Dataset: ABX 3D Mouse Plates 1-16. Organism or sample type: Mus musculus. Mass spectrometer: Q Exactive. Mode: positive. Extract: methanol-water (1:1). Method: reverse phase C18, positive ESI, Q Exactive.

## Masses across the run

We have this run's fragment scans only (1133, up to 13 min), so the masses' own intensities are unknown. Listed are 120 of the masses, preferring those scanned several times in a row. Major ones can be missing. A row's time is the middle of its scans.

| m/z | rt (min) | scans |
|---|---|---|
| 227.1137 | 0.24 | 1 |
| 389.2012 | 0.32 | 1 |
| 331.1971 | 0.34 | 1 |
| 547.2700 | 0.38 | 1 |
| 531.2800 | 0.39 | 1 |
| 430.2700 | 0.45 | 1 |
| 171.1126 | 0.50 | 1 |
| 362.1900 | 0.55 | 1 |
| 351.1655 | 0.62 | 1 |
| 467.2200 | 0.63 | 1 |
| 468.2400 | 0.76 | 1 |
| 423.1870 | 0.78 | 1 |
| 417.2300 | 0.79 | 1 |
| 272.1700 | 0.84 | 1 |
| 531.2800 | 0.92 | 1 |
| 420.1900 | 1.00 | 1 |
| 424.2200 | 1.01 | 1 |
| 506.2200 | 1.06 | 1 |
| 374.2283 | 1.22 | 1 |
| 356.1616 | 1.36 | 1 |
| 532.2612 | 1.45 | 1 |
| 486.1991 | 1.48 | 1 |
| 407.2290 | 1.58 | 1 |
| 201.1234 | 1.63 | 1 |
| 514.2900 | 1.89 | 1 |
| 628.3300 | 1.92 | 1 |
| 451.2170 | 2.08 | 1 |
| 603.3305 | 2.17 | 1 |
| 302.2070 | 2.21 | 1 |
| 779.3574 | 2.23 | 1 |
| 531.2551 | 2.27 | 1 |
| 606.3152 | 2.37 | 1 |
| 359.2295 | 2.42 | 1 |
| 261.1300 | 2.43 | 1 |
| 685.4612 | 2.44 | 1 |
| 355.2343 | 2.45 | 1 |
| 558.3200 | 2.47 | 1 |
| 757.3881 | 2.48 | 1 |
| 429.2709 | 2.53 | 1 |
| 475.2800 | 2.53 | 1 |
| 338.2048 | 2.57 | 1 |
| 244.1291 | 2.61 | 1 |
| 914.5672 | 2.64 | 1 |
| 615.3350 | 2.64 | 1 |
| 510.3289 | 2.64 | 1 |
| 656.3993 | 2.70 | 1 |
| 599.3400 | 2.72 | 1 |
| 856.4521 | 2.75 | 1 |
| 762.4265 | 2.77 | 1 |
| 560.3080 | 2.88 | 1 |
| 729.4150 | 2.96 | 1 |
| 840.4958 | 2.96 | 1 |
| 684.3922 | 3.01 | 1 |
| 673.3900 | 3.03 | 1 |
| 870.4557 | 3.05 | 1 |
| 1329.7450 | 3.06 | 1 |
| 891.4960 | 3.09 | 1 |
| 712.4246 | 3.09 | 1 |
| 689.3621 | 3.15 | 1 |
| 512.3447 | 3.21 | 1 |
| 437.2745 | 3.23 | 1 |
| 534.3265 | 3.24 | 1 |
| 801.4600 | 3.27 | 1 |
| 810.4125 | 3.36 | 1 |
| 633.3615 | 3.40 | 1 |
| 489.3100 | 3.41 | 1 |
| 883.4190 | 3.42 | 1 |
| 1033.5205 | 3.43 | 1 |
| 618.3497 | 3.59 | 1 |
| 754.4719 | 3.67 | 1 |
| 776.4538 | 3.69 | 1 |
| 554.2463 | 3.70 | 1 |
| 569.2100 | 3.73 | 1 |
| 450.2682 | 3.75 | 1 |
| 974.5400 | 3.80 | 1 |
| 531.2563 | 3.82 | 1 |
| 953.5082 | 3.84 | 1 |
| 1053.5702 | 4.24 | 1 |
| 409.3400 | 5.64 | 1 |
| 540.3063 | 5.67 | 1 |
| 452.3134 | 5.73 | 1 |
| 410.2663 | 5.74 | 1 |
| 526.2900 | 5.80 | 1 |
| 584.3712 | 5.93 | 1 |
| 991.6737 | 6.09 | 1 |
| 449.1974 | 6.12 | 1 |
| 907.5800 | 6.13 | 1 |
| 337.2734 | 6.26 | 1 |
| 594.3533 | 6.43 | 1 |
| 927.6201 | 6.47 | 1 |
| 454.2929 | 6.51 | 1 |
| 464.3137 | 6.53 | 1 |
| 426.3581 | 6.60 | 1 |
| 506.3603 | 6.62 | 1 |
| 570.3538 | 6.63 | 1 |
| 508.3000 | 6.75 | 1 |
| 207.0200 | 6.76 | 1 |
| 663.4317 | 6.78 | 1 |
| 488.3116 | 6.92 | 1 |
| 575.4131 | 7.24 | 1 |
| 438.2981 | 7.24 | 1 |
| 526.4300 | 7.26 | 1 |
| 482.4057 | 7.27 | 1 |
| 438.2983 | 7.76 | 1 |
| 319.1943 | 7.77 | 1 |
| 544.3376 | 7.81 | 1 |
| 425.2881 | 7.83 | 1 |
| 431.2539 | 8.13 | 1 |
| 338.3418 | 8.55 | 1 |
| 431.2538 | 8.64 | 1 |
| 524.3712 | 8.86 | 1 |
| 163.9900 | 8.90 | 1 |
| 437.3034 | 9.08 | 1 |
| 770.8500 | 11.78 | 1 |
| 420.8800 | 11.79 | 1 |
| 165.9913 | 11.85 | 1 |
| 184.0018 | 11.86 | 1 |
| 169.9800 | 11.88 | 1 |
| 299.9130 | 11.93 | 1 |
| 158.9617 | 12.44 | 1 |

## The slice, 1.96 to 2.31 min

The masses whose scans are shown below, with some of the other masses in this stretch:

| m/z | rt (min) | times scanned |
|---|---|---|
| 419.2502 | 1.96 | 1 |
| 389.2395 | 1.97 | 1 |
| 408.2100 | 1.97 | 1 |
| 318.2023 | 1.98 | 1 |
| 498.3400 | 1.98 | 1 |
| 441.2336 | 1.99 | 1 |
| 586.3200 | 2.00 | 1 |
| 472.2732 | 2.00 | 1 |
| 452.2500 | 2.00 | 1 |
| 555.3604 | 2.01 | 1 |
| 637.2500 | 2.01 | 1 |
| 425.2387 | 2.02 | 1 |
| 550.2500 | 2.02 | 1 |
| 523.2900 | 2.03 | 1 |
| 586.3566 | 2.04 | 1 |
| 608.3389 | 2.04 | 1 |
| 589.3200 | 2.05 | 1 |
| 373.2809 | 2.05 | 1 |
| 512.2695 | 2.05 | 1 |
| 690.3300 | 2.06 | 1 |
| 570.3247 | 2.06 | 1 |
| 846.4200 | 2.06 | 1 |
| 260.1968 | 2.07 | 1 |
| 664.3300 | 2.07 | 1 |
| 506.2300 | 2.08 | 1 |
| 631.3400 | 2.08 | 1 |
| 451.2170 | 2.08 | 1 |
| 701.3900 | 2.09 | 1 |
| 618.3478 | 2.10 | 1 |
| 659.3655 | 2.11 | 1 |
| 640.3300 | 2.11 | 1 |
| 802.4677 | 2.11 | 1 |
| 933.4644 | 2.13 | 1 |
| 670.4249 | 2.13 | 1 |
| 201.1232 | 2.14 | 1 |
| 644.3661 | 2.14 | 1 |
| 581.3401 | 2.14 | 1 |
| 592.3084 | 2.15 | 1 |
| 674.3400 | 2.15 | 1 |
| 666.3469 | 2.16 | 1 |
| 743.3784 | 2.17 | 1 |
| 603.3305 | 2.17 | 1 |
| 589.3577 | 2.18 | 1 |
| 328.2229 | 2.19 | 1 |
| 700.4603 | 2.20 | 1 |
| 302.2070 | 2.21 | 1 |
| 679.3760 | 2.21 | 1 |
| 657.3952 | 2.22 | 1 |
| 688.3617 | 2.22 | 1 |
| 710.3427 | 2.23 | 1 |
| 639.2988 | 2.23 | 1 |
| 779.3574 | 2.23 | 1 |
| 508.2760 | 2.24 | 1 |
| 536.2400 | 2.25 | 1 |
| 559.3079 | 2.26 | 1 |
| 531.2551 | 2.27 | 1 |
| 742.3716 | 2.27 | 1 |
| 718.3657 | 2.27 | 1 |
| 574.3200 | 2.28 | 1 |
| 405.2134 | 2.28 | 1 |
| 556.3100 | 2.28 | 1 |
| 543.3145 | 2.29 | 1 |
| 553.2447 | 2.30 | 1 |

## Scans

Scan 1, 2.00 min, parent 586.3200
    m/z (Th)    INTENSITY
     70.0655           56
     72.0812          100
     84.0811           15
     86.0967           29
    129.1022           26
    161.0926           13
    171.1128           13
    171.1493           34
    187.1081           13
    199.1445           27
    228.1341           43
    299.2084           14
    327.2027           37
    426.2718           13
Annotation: Likely formula C25H43N7O9 ([M+H]+, ion C25H44N7O9+). (p = 0.89). Class: Polypeptides. This scan alone may not settle the call.
Peak formulas, by exact mass:
- m/z 299.2084 C14H27N4O3+
- m/z 228.1341 C10H18N3O3+
- m/z 199.1445 C10H19N2O2+
- m/z 187.1081 C8H15N2O3+
- m/z 171.1493 C9H19N2O+
- m/z 171.1128 C8H15N2O2+
- m/z 161.0926 C6H13N2O3+
- m/z 86.0967 C5H12N+
- m/z 84.0811 C5H10N+
- m/z 72.0812 C4H10N+
- m/z 70.0655 C4H8N+

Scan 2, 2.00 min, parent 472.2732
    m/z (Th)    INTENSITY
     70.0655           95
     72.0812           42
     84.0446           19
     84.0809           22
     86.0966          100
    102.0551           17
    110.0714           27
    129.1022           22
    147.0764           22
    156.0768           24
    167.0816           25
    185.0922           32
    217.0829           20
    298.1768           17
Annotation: Small ions: 167.0816 C8H11N2O2+, 156.0768 C6H10N3O2+, 147.0764 C5H11N2O3+, 110.0714 C5H8N3+, 102.0551 C4H8NO2+, 86.0966 C5H12N+, 84.0809 C5H10N+, 84.0446 C4H6NO+, 72.0812 C4H10N+, 70.0655 C4H8N+. Often a marker: 110.0714 (histidine immonium), 86.0966 (leucine or isoleucine immonium), 84.0809 (lysine or pipecolate immonium); isomers are possible. Formula: undetermined. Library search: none.

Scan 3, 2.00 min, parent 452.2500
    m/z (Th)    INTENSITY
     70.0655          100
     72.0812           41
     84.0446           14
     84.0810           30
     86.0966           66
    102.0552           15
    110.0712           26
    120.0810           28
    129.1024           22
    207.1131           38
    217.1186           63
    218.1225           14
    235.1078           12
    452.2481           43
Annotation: Best ion formula, uncertain: C19H35N5NaO6+. Another ion of the same compound would help confirm this. (p = 0.53).
Peak formulas, by exact mass:
- m/z 452.2481 precursor
- m/z 235.1078 C12H15N2O3+
- m/z 217.1186 C9H17N2O4+
- m/z 207.1131 C11H15N2O2+
- m/z 120.0810 C8H10N+
- m/z 110.0712 C5H8N3+
- m/z 102.0552 C4H8NO2+
- m/z 86.0966 C5H12N+
- m/z 84.0810 C5H10N+
- m/z 84.0446 C4H6NO+
- m/z 72.0812 C4H10N+
- m/z 70.0655 C4H8N+

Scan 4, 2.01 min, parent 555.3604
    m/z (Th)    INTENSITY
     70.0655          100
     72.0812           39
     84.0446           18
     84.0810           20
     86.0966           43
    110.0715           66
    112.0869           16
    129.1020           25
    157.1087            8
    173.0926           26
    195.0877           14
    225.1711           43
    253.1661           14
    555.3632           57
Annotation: Likely formula C25H46N8O6 ([M+H]+, ion C25H47N8O6+). (p = 0.80).
Peak formulas, by exact mass:
- m/z 555.3632 precursor
- m/z 253.1661 C12H21N4O2+
- m/z 225.1711 C11H21N4O+
- m/z 195.0877 C8H11N4O2+
- m/z 173.0926 C7H13N2O3+
- m/z 157.1087 C6H13N4O+
- m/z 112.0869 C5H10N3+
- m/z 110.0715 C5H8N3+
- m/z 86.0966 C5H12N+
- m/z 84.0810 C5H10N+
- m/z 84.0446 C4H6NO+
- m/z 72.0812 C4H10N+
- m/z 70.0655 C4H8N+

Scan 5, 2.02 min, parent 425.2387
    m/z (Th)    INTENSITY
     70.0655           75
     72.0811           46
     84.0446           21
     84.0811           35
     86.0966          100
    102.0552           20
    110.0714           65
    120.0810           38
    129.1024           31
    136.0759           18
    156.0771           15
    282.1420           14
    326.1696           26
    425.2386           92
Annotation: Best ion formula, uncertain: C18H34N4NaO6+. This scan alone may not settle the call. (p = 0.64).
Peak formulas, by exact mass:
- m/z 425.2386 precursor
- m/z 326.1696 C13H25N3NaO5+ (loss of C5H9NO)
- m/z 282.1420 C11H21N3NaO4+ (loss of C7H13NO2)
- m/z 156.0771 C6H10N3O2+
- m/z 136.0759 C8H10NO+
- m/z 120.0810 C8H10N+
- m/z 110.0714 C5H8N3+
- m/z 102.0552 C4H8NO2+
- m/z 86.0966 C5H12N+
- m/z 84.0811 C5H10N+
- m/z 84.0446 C4H6NO+
- m/z 72.0811 C4H10N+
- m/z 70.0655 C4H8N+

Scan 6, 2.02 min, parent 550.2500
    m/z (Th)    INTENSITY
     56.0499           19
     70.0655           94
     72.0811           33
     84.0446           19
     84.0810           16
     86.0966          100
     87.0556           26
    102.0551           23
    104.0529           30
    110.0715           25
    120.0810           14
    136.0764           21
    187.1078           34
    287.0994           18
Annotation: Best ion formula, uncertain: C25H36N5O9+. Another ion of the same compound would help confirm this. (p = 0.87).
Peak formulas, by exact mass:
- m/z 287.0994 C10H15N4O6+
- m/z 187.1078 C8H15N2O3+
- m/z 136.0764 C8H10NO+
- m/z 120.0810 C8H10N+
- m/z 110.0715 C5H8N3+
- m/z 102.0551 C4H8NO2+
- m/z 87.0556 C3H7N2O+
- m/z 86.0966 C5H12N+
- m/z 84.0810 C5H10N+
- m/z 84.0446 C4H6NO+
- m/z 72.0811 C4H10N+
- m/z 70.0655 C4H8N+
- m/z 56.0499 C3H6N+

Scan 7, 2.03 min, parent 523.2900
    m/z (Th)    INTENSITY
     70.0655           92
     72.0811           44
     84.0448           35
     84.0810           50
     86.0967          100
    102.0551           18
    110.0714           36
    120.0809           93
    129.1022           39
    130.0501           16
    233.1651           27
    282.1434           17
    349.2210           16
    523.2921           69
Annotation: Small ions: 130.0501 C5H8NO3+, 120.0809 C8H10N+, 110.0714 C5H8N3+, 102.0551 C4H8NO2+, 86.0967 C5H12N+, 84.0810 C5H10N+, 84.0448 C4H6NO+, 72.0811 C4H10N+, 70.0655 C4H8N+. Often a marker: 120.0809 (phenylalanine immonium), 110.0714 (histidine immonium), 86.0967 (leucine or isoleucine immonium); isomers are possible. Formula: undetermined. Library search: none.

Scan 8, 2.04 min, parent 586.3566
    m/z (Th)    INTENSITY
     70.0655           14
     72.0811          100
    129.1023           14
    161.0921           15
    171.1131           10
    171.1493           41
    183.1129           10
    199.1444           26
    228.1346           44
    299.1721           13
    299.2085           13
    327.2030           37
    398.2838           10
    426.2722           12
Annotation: Likely formula C26H47N7O8 ([M+H]+, ion C26H48N7O8+). (p = 0.71).
Peak formulas, by exact mass:
- m/z 426.2722 C20H36N5O5+ (loss of C6H12N2O3)
- m/z 299.2085 C14H27N4O3+
- m/z 299.1721 C13H23N4O4+
- m/z 228.1346 C10H18N3O3+
- m/z 199.1444 C10H19N2O2+
- m/z 183.1129 C9H15N2O2+
- m/z 171.1493 C9H19N2O+
- m/z 171.1131 C8H15N2O2+
- m/z 161.0921 C6H13N2O3+
- m/z 72.0811 C4H10N+
- m/z 70.0655 C4H8N+

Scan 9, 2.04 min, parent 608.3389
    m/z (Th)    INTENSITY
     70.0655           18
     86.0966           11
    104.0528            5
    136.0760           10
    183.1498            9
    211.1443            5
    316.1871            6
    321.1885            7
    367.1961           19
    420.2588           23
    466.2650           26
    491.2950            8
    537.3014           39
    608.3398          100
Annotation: Elutes with scan 8, and the two masses fit one molecule, C26H47N7O8, as [M+H]+ there and [M+Na]+ here. So this ion is probably C26H47N7NaO8+.
Peak formulas, by exact mass:
- m/z 608.3398 precursor
- m/z 537.3014 C23H42N6NaO7+ (loss of C3H5NO)
- m/z 491.2950 C22H40N6NaO5+ (loss of C4H7NO3)
- m/z 367.1961 C15H28N4NaO5+
- m/z 321.1885 C11H25N6O5+
- m/z 211.1443 C11H19N2O2+
- m/z 183.1498 C10H19N2O+
- m/z 136.0760 C8H10NO+
- m/z 86.0966 C5H12N+
- m/z 70.0655 C4H8N+

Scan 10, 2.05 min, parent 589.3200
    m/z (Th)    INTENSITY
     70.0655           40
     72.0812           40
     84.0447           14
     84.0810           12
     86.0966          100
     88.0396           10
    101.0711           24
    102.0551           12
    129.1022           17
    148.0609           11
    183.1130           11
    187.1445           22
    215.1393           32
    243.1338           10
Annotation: Small ions: 148.0609 C5H10NO4+, 102.0551 C4H8NO2+, 101.0711 C4H9N2O+, 88.0396 C3H6NO2+, 86.0966 C5H12N+, 84.0810 C5H10N+, 84.0447 C4H6NO+, 72.0812 C4H10N+, 70.0655 C4H8N+. Often a marker: 86.0966 (leucine or isoleucine immonium), 70.0655 (proline immonium); isomers are possible. Formula candidates: C25H45N6O10+ 0.15. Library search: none.

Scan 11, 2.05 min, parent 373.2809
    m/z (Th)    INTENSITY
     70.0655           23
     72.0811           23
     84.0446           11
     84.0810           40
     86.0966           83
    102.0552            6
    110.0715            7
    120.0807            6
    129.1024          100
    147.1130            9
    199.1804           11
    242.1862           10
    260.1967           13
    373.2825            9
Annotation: [M+H]+ of C18H36N4O4; a weak lead is Lys-Ile-Leu, CCC(C)C(NC(=O)C(N)CCCCN)C(=O)NC(CC(C)C)C(=O)O or something close to it. (p = 0.52). Class: Polypeptides.
Peak formulas, by exact mass:
- m/z 373.2825 precursor
- m/z 260.1967 C12H26N3O3+ (loss of C6H11NO)
- m/z 242.1862 C12H24N3O2+ (loss of C6H13NO2)
- m/z 199.1804 C11H23N2O+ (loss of C7H14N2O3)
- m/z 147.1130 C6H15N2O2+
- m/z 120.0807 C8H10N+
- m/z 110.0715 C5H8N3+
- m/z 102.0552 C4H8NO2+
- m/z 86.0966 C5H12N+
- m/z 84.0810 C5H10N+
- m/z 84.0446 C4H6NO+
- m/z 72.0811 C4H10N+
- m/z 70.0655 C4H8N+

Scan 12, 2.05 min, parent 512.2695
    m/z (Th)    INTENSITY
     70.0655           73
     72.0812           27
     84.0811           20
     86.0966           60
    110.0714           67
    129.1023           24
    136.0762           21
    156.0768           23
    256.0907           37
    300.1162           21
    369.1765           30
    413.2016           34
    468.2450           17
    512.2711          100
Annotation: Best ion formula, uncertain: C21H39N5NaO8+. (p = 0.69).
Peak formulas, by exact mass:
- m/z 512.2711 precursor
- m/z 413.2016 C16H30N4NaO7+ (loss of C5H9NO)
- m/z 256.0907 C8H15N3NaO5+
- m/z 156.0768 C6H10N3O2+
- m/z 136.0762 C8H10NO+
- m/z 110.0714 C5H8N3+
- m/z 86.0966 C5H12N+
- m/z 84.0811 C5H10N+
- m/z 72.0812 C4H10N+
- m/z 70.0655 C4H8N+

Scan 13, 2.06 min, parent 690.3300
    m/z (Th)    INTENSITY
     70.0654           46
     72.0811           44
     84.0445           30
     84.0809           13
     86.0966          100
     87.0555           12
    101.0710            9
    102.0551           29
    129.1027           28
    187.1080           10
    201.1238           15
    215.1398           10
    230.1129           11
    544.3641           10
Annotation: Small ions: 102.0551 C4H8NO2+, 101.0710 C4H9N2O+, 87.0555 C3H7N2O+, 86.0966 C5H12N+, 84.0809 C5H10N+, 84.0445 C4H6NO+, 72.0811 C4H10N+, 70.0654 C4H8N+. Often a marker: 86.0966 (leucine or isoleucine immonium), 84.0445 (glutamate or glutamine fragment), 70.0654 (proline immonium); isomers are possible. Formula: undetermined. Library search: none.

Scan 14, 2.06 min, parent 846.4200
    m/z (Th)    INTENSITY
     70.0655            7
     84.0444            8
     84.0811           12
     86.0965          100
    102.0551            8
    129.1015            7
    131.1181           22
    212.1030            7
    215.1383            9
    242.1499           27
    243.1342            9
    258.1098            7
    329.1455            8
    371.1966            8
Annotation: Best ion formula, uncertain: C35H60N9O15+. (p = 0.88).
Peak formulas, by exact mass:
- m/z 371.1966 C21H27N2O4+
- m/z 243.1342 C11H19N2O4+
- m/z 242.1499 C11H20N3O3+
- m/z 212.1030 C9H14N3O3+
- m/z 131.1181 C6H15N2O+
- m/z 102.0551 C4H8NO2+
- m/z 86.0965 C5H12N+
- m/z 84.0811 C5H10N+
- m/z 84.0444 C4H6NO+
- m/z 70.0655 C4H8N+

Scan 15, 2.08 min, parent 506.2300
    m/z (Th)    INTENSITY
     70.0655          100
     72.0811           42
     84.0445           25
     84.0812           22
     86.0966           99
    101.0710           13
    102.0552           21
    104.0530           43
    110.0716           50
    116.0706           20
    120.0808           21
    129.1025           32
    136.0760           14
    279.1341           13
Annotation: Small ions: 136.0760 C8H10NO+, 120.0808 C8H10N+, 116.0706 C5H10NO2+, 110.0716 C5H8N3+, 102.0552 C4H8NO2+, 101.0710 C4H9N2O+, 86.0966 C5H12N+, 84.0812 C5H10N+, 84.0445 C4H6NO+, 72.0811 C4H10N+, 70.0655 C4H8N+. Often a marker: 120.0808 (phenylalanine immonium), 110.0716 (histidine immonium), 86.0966 (leucine or isoleucine immonium); isomers are possible. Formula: undetermined. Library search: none.

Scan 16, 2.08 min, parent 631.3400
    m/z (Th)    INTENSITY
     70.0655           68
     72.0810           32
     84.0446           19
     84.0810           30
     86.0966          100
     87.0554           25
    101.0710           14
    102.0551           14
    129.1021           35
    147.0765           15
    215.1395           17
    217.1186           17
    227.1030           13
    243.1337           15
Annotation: Likely formula C26H46N8O10 ([M+H]+, ion C26H47N8O10+). (p = 0.84).
Peak formulas, by exact mass:
- m/z 243.1337 C11H19N2O4+
- m/z 227.1030 C10H15N2O4+
- m/z 217.1186 C9H17N2O4+
- m/z 215.1395 C10H19N2O3+
- m/z 147.0765 C5H11N2O3+
- m/z 102.0551 C4H8NO2+
- m/z 101.0710 C4H9N2O+
- m/z 87.0554 C3H7N2O+
- m/z 86.0966 C5H12N+
- m/z 84.0810 C5H10N+
- m/z 84.0446 C4H6NO+
- m/z 72.0810 C4H10N+
- m/z 70.0655 C4H8N+

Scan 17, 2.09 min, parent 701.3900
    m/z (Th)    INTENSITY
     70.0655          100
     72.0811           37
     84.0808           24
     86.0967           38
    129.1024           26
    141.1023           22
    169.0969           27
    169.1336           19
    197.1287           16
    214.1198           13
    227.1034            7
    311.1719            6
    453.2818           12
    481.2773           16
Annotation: Small ions: 169.1336 C9H17N2O+, 141.1023 C7H13N2O+, 86.0967 C5H12N+, 84.0808 C5H10N+, 72.0811 C4H10N+, 70.0655 C4H8N+. Often a marker: 86.0967 (leucine or isoleucine immonium), 84.0808 (lysine or pipecolate immonium), 70.0655 (proline immonium); isomers are possible. Formula: undetermined. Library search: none.

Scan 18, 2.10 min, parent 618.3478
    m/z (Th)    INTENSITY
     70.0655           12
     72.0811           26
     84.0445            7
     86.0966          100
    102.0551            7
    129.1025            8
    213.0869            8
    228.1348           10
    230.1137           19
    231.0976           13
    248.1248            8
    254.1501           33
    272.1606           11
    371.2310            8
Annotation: Best ion formula, uncertain: C26H48N7O10+. (p = 0.75).
Peak formulas, by exact mass:
- m/z 272.1606 C12H22N3O4+
- m/z 254.1501 C12H20N3O3+
- m/z 231.0976 C9H15N2O5+
- m/z 230.1137 C9H16N3O4+
- m/z 228.1348 C10H18N3O3+
- m/z 213.0869 C9H13N2O4+
- m/z 102.0551 C4H8NO2+
- m/z 86.0966 C5H12N+
- m/z 84.0445 C4H6NO+
- m/z 72.0811 C4H10N+
- m/z 70.0655 C4H8N+
Ranked candidates for C26H47N7O10 [M+H]+:
- CC(C)CC(NC(=O)C(NC(=O)CN)C(C)O)C(=O)NC(C(=O)NC(CCC(N)=O)C(=O)NC(C(=O)O)C(C)O)C(C)C (in silico) (0.12)
- something else (0.88)

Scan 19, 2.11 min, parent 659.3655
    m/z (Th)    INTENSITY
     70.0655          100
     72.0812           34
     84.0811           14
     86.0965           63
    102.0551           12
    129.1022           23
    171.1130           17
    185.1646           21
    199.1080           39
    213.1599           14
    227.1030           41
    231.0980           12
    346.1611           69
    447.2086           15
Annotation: Small ions: 171.1130 C8H15N2O2+, 102.0551 C4H8NO2+, 86.0965 C5H12N+, 84.0811 C5H10N+, 72.0812 C4H10N+, 70.0655 C4H8N+. Often a marker: 86.0965 (leucine or isoleucine immonium), 70.0655 (proline immonium); isomers are possible. Formula candidates: C34H51N4O9+ 0.09. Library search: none.

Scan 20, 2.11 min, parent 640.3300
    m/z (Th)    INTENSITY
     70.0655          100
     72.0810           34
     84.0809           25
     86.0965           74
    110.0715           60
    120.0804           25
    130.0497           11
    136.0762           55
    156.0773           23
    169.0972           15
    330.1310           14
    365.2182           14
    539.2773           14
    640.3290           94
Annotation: Likely formula C28H45N7O10 ([M+H]+, ion C28H46N7O10+). (p = 0.90). Class: Polypeptides. This scan alone may not settle the call.
Peak formulas, by exact mass:
- m/z 640.3290 precursor
- m/z 169.0972 C8H13N2O2+
- m/z 156.0773 C6H10N3O2+
- m/z 136.0762 C8H10NO+
- m/z 130.0497 C5H8NO3+
- m/z 120.0804 C8H10N+
- m/z 110.0715 C5H8N3+
- m/z 86.0965 C5H12N+
- m/z 84.0809 C5H10N+
- m/z 72.0810 C4H10N+
- m/z 70.0655 C4H8N+

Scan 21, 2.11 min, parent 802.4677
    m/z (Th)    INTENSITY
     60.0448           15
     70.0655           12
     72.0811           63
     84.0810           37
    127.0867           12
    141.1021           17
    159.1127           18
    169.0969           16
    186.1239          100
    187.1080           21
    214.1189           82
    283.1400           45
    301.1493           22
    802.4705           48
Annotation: Small ions: 159.1127 C7H15N2O2+, 127.0867 C6H11N2O+, 84.0810 C5H10N+, 72.0811 C4H10N+, 70.0655 C4H8N+, 60.0448 C2H6NO+. Often a marker: 84.0810 (lysine or pipecolate immonium); isomers are possible. Formula: undetermined. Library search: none.

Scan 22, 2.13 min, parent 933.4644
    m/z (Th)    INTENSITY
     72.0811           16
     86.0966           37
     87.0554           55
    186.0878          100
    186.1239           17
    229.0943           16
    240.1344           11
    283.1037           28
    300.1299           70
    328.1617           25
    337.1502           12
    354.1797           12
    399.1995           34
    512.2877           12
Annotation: Small ions: 87.0554 C3H7N2O+, 86.0966 C5H12N+, 72.0811 C4H10N+. Often a marker: 86.0966 (leucine or isoleucine immonium); isomers are possible. Formula: undetermined. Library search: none.

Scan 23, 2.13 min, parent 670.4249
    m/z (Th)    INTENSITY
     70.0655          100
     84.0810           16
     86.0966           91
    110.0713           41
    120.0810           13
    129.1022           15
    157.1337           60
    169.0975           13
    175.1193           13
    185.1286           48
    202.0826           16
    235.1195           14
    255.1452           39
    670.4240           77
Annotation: Likely formula C30H55N9O8 ([M+H]+, ion C30H56N9O8+). (p = 0.72).
Peak formulas, by exact mass:
- m/z 670.4240 precursor
- m/z 235.1195 C11H15N4O2+
- m/z 202.0826 C7H12N3O4+
- m/z 185.1286 C9H17N2O2+
- m/z 175.1193 C6H15N4O2+
- m/z 169.0975 C8H13N2O2+
- m/z 157.1337 C8H17N2O+
- m/z 120.0810 C8H10N+
- m/z 110.0713 C5H8N3+
- m/z 86.0966 C5H12N+
- m/z 84.0810 C5H10N+
- m/z 70.0655 C4H8N+

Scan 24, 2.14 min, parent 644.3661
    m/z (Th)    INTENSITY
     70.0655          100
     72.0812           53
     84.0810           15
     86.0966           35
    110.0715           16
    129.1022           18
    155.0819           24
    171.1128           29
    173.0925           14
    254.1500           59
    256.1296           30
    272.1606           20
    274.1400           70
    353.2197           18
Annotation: Small ions: 173.0925 C7H13N2O3+, 171.1128 C8H15N2O2+, 155.0819 C7H11N2O2+, 110.0715 C5H8N3+, 86.0966 C5H12N+, 84.0810 C5H10N+, 72.0812 C4H10N+, 70.0655 C4H8N+. Often a marker: 110.0715 (histidine immonium), 86.0966 (leucine or isoleucine immonium), 84.0810 (lysine or pipecolate immonium); isomers are possible. Formula candidates: C33H50N5O8+ 0.09. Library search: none.

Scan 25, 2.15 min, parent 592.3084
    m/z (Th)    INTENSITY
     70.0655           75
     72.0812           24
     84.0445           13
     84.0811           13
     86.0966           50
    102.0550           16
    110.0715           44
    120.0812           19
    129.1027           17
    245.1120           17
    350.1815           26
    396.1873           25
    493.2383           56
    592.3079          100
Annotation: Likely formula C25H43N7O8 ([M+Na]+, ion C25H43N7NaO8+). Another ion of the same compound would help confirm this. (p = 0.75).
Peak formulas, by exact mass:
- m/z 592.3079 precursor
- m/z 493.2383 C20H34N6NaO7+ (loss of C5H9NO)
- m/z 120.0812 C8H10N+
- m/z 110.0715 C5H8N3+
- m/z 102.0550 C4H8NO2+
- m/z 86.0966 C5H12N+
- m/z 84.0811 C5H10N+
- m/z 84.0445 C4H6NO+
- m/z 72.0812 C4H10N+
- m/z 70.0655 C4H8N+

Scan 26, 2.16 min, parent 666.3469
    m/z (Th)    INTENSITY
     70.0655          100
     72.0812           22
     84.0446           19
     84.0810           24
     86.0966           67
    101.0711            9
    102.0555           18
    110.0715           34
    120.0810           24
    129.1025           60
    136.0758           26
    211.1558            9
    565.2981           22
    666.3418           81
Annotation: Small ions: 136.0758 C8H10NO+, 120.0810 C8H10N+, 110.0715 C5H8N3+, 102.0555 C4H8NO2+, 101.0711 C4H9N2O+, 86.0966 C5H12N+, 84.0810 C5H10N+, 84.0446 C4H6NO+, 72.0812 C4H10N+, 70.0655 C4H8N+. Often a marker: 136.0758 (tyrosine immonium), 120.0810 (phenylalanine immonium), 110.0715 (histidine immonium); isomers are possible. Formula: undetermined. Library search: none.

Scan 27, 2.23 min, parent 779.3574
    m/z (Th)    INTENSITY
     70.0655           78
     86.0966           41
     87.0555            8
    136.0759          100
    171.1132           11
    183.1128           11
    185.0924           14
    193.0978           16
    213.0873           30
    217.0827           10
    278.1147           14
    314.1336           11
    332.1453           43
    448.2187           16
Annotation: Likely formula C34H50N8O13 ([M+H]+, ion C34H51N8O13+). (p = 0.79). Class: Polypeptides.
Peak formulas, by exact mass:
- m/z 332.1453 C13H22N3O7+
- m/z 213.0873 C9H13N2O4+
- m/z 193.0978 C10H13N2O2+
- m/z 185.0924 C8H13N2O3+
- m/z 183.1128 C9H15N2O2+
- m/z 171.1132 C8H15N2O2+
- m/z 136.0759 C8H10NO+
- m/z 87.0555 C3H7N2O+
- m/z 86.0966 C5H12N+
- m/z 70.0655 C4H8N+

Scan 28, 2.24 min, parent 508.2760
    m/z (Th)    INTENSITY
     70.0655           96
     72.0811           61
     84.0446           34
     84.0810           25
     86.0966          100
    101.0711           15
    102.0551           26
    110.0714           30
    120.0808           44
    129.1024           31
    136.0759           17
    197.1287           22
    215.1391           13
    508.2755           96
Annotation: The ion is C24H38N5O7+. Another ion of the same compound would help confirm this. (p = 0.94).
Peak formulas, by exact mass:
- m/z 508.2755 precursor
- m/z 215.1391 C10H19N2O3+
- m/z 197.1287 C10H17N2O2+
- m/z 136.0759 C8H10NO+
- m/z 120.0808 C8H10N+
- m/z 110.0714 C5H8N3+
- m/z 102.0551 C4H8NO2+
- m/z 101.0711 C4H9N2O+
- m/z 86.0966 C5H12N+
- m/z 84.0810 C5H10N+
- m/z 84.0446 C4H6NO+
- m/z 72.0811 C4H10N+
- m/z 70.0655 C4H8N+

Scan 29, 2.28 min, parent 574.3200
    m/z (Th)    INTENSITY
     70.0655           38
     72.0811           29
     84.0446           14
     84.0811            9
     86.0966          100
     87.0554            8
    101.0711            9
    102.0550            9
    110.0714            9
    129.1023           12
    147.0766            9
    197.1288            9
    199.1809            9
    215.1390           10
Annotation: The ion is C24H44N7O9+. Another ion of the same compound would help confirm this. (p = 0.90).
Peak formulas, by exact mass:
- m/z 215.1390 C10H19N2O3+
- m/z 199.1809 C11H23N2O+
- m/z 197.1288 C10H17N2O2+
- m/z 147.0766 C5H11N2O3+
- m/z 110.0714 C5H8N3+
- m/z 102.0550 C4H8NO2+
- m/z 101.0711 C4H9N2O+
- m/z 87.0554 C3H7N2O+
- m/z 86.0966 C5H12N+
- m/z 84.0811 C5H10N+
- m/z 84.0446 C4H6NO+
- m/z 72.0811 C4H10N+
- m/z 70.0655 C4H8N+

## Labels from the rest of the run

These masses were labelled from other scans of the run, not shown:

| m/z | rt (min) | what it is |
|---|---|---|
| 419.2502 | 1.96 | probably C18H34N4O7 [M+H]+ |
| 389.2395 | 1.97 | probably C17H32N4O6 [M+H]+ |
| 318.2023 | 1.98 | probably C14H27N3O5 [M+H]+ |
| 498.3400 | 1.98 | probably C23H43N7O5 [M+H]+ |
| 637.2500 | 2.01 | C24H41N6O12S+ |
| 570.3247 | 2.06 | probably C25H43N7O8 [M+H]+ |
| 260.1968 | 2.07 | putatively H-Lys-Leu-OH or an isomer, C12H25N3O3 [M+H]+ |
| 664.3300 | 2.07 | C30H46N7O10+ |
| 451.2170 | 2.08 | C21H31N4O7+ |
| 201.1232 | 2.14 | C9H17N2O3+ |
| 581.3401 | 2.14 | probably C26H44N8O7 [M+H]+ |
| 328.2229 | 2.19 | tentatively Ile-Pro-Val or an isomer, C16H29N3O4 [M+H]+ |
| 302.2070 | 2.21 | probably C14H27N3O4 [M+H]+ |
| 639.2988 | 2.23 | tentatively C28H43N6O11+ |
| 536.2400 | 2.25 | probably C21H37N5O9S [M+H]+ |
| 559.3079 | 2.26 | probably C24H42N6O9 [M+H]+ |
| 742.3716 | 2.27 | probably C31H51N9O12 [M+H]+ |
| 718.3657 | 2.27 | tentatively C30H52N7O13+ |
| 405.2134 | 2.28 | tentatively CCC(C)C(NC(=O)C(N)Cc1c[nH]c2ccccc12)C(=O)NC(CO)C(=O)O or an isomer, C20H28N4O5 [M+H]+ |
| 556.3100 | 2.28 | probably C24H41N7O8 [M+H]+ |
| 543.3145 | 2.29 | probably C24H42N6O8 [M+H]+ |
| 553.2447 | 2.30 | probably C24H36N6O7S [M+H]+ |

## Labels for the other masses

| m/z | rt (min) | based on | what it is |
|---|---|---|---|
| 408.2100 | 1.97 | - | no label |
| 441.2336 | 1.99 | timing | probably [M+Na]+ of the molecule that gives 419.2502 (C18H34N4O7) |
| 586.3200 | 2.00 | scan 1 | probably C25H43N7O9 [M+H]+ |
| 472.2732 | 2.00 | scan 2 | no label |
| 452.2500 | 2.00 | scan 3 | tentatively C19H35N5NaO6+ |
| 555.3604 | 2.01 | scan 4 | probably C25H46N8O6 [M+H]+ |
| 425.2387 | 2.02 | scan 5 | tentatively C18H34N4NaO6+ |
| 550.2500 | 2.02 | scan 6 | tentatively C25H36N5O9+ |
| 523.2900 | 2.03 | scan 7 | no label |
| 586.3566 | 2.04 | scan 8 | probably C26H47N7O8 [M+H]+ |
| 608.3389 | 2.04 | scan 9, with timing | probably [M+Na]+ of the molecule that gives 586.3566 (C26H47N7O8) |
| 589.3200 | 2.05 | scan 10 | no label |
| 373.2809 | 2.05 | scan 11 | tentatively Lys-Ile-Leu or an isomer, C18H36N4O4 [M+H]+ |
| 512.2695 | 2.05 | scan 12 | tentatively C21H39N5NaO8+ |
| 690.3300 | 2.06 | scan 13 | no label |
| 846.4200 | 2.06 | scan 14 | tentatively C35H60N9O15+ |
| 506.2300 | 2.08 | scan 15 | no label |
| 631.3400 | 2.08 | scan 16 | probably C26H46N8O10 [M+H]+ |
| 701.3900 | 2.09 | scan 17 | no label |
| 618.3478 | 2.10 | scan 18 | tentatively C26H48N7O10+ |
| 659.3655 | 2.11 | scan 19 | no label |
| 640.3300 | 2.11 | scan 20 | probably C28H45N7O10 [M+H]+ |
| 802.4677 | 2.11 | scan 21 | no label |
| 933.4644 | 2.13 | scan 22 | no label |
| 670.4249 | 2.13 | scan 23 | probably C30H55N9O8 [M+H]+ |
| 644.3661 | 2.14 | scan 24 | no label |
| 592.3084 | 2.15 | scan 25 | probably C25H43N7O8 [M+Na]+ |
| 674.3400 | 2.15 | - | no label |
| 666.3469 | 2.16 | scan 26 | no label |
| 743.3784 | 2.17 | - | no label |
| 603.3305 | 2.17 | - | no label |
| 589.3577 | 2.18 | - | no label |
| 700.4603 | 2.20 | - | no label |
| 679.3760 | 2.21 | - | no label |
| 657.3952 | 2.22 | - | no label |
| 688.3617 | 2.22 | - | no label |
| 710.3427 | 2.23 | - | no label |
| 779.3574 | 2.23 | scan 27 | probably C34H50N8O13 [M+H]+ |
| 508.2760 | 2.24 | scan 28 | probably C24H38N5O7+ |
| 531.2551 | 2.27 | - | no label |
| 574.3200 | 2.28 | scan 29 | probably C24H44N7O9+ |

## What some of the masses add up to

- At 1.96 min, 2 masses probably come from one molecule, C18H34N4O7: 419.2502 [M+H]+ and 441.2336 [M+Na]+.
- At 2.04 min, 2 masses probably come from one molecule, C26H47N7O8: 586.3566 [M+H]+ and 608.3389 [M+Na]+.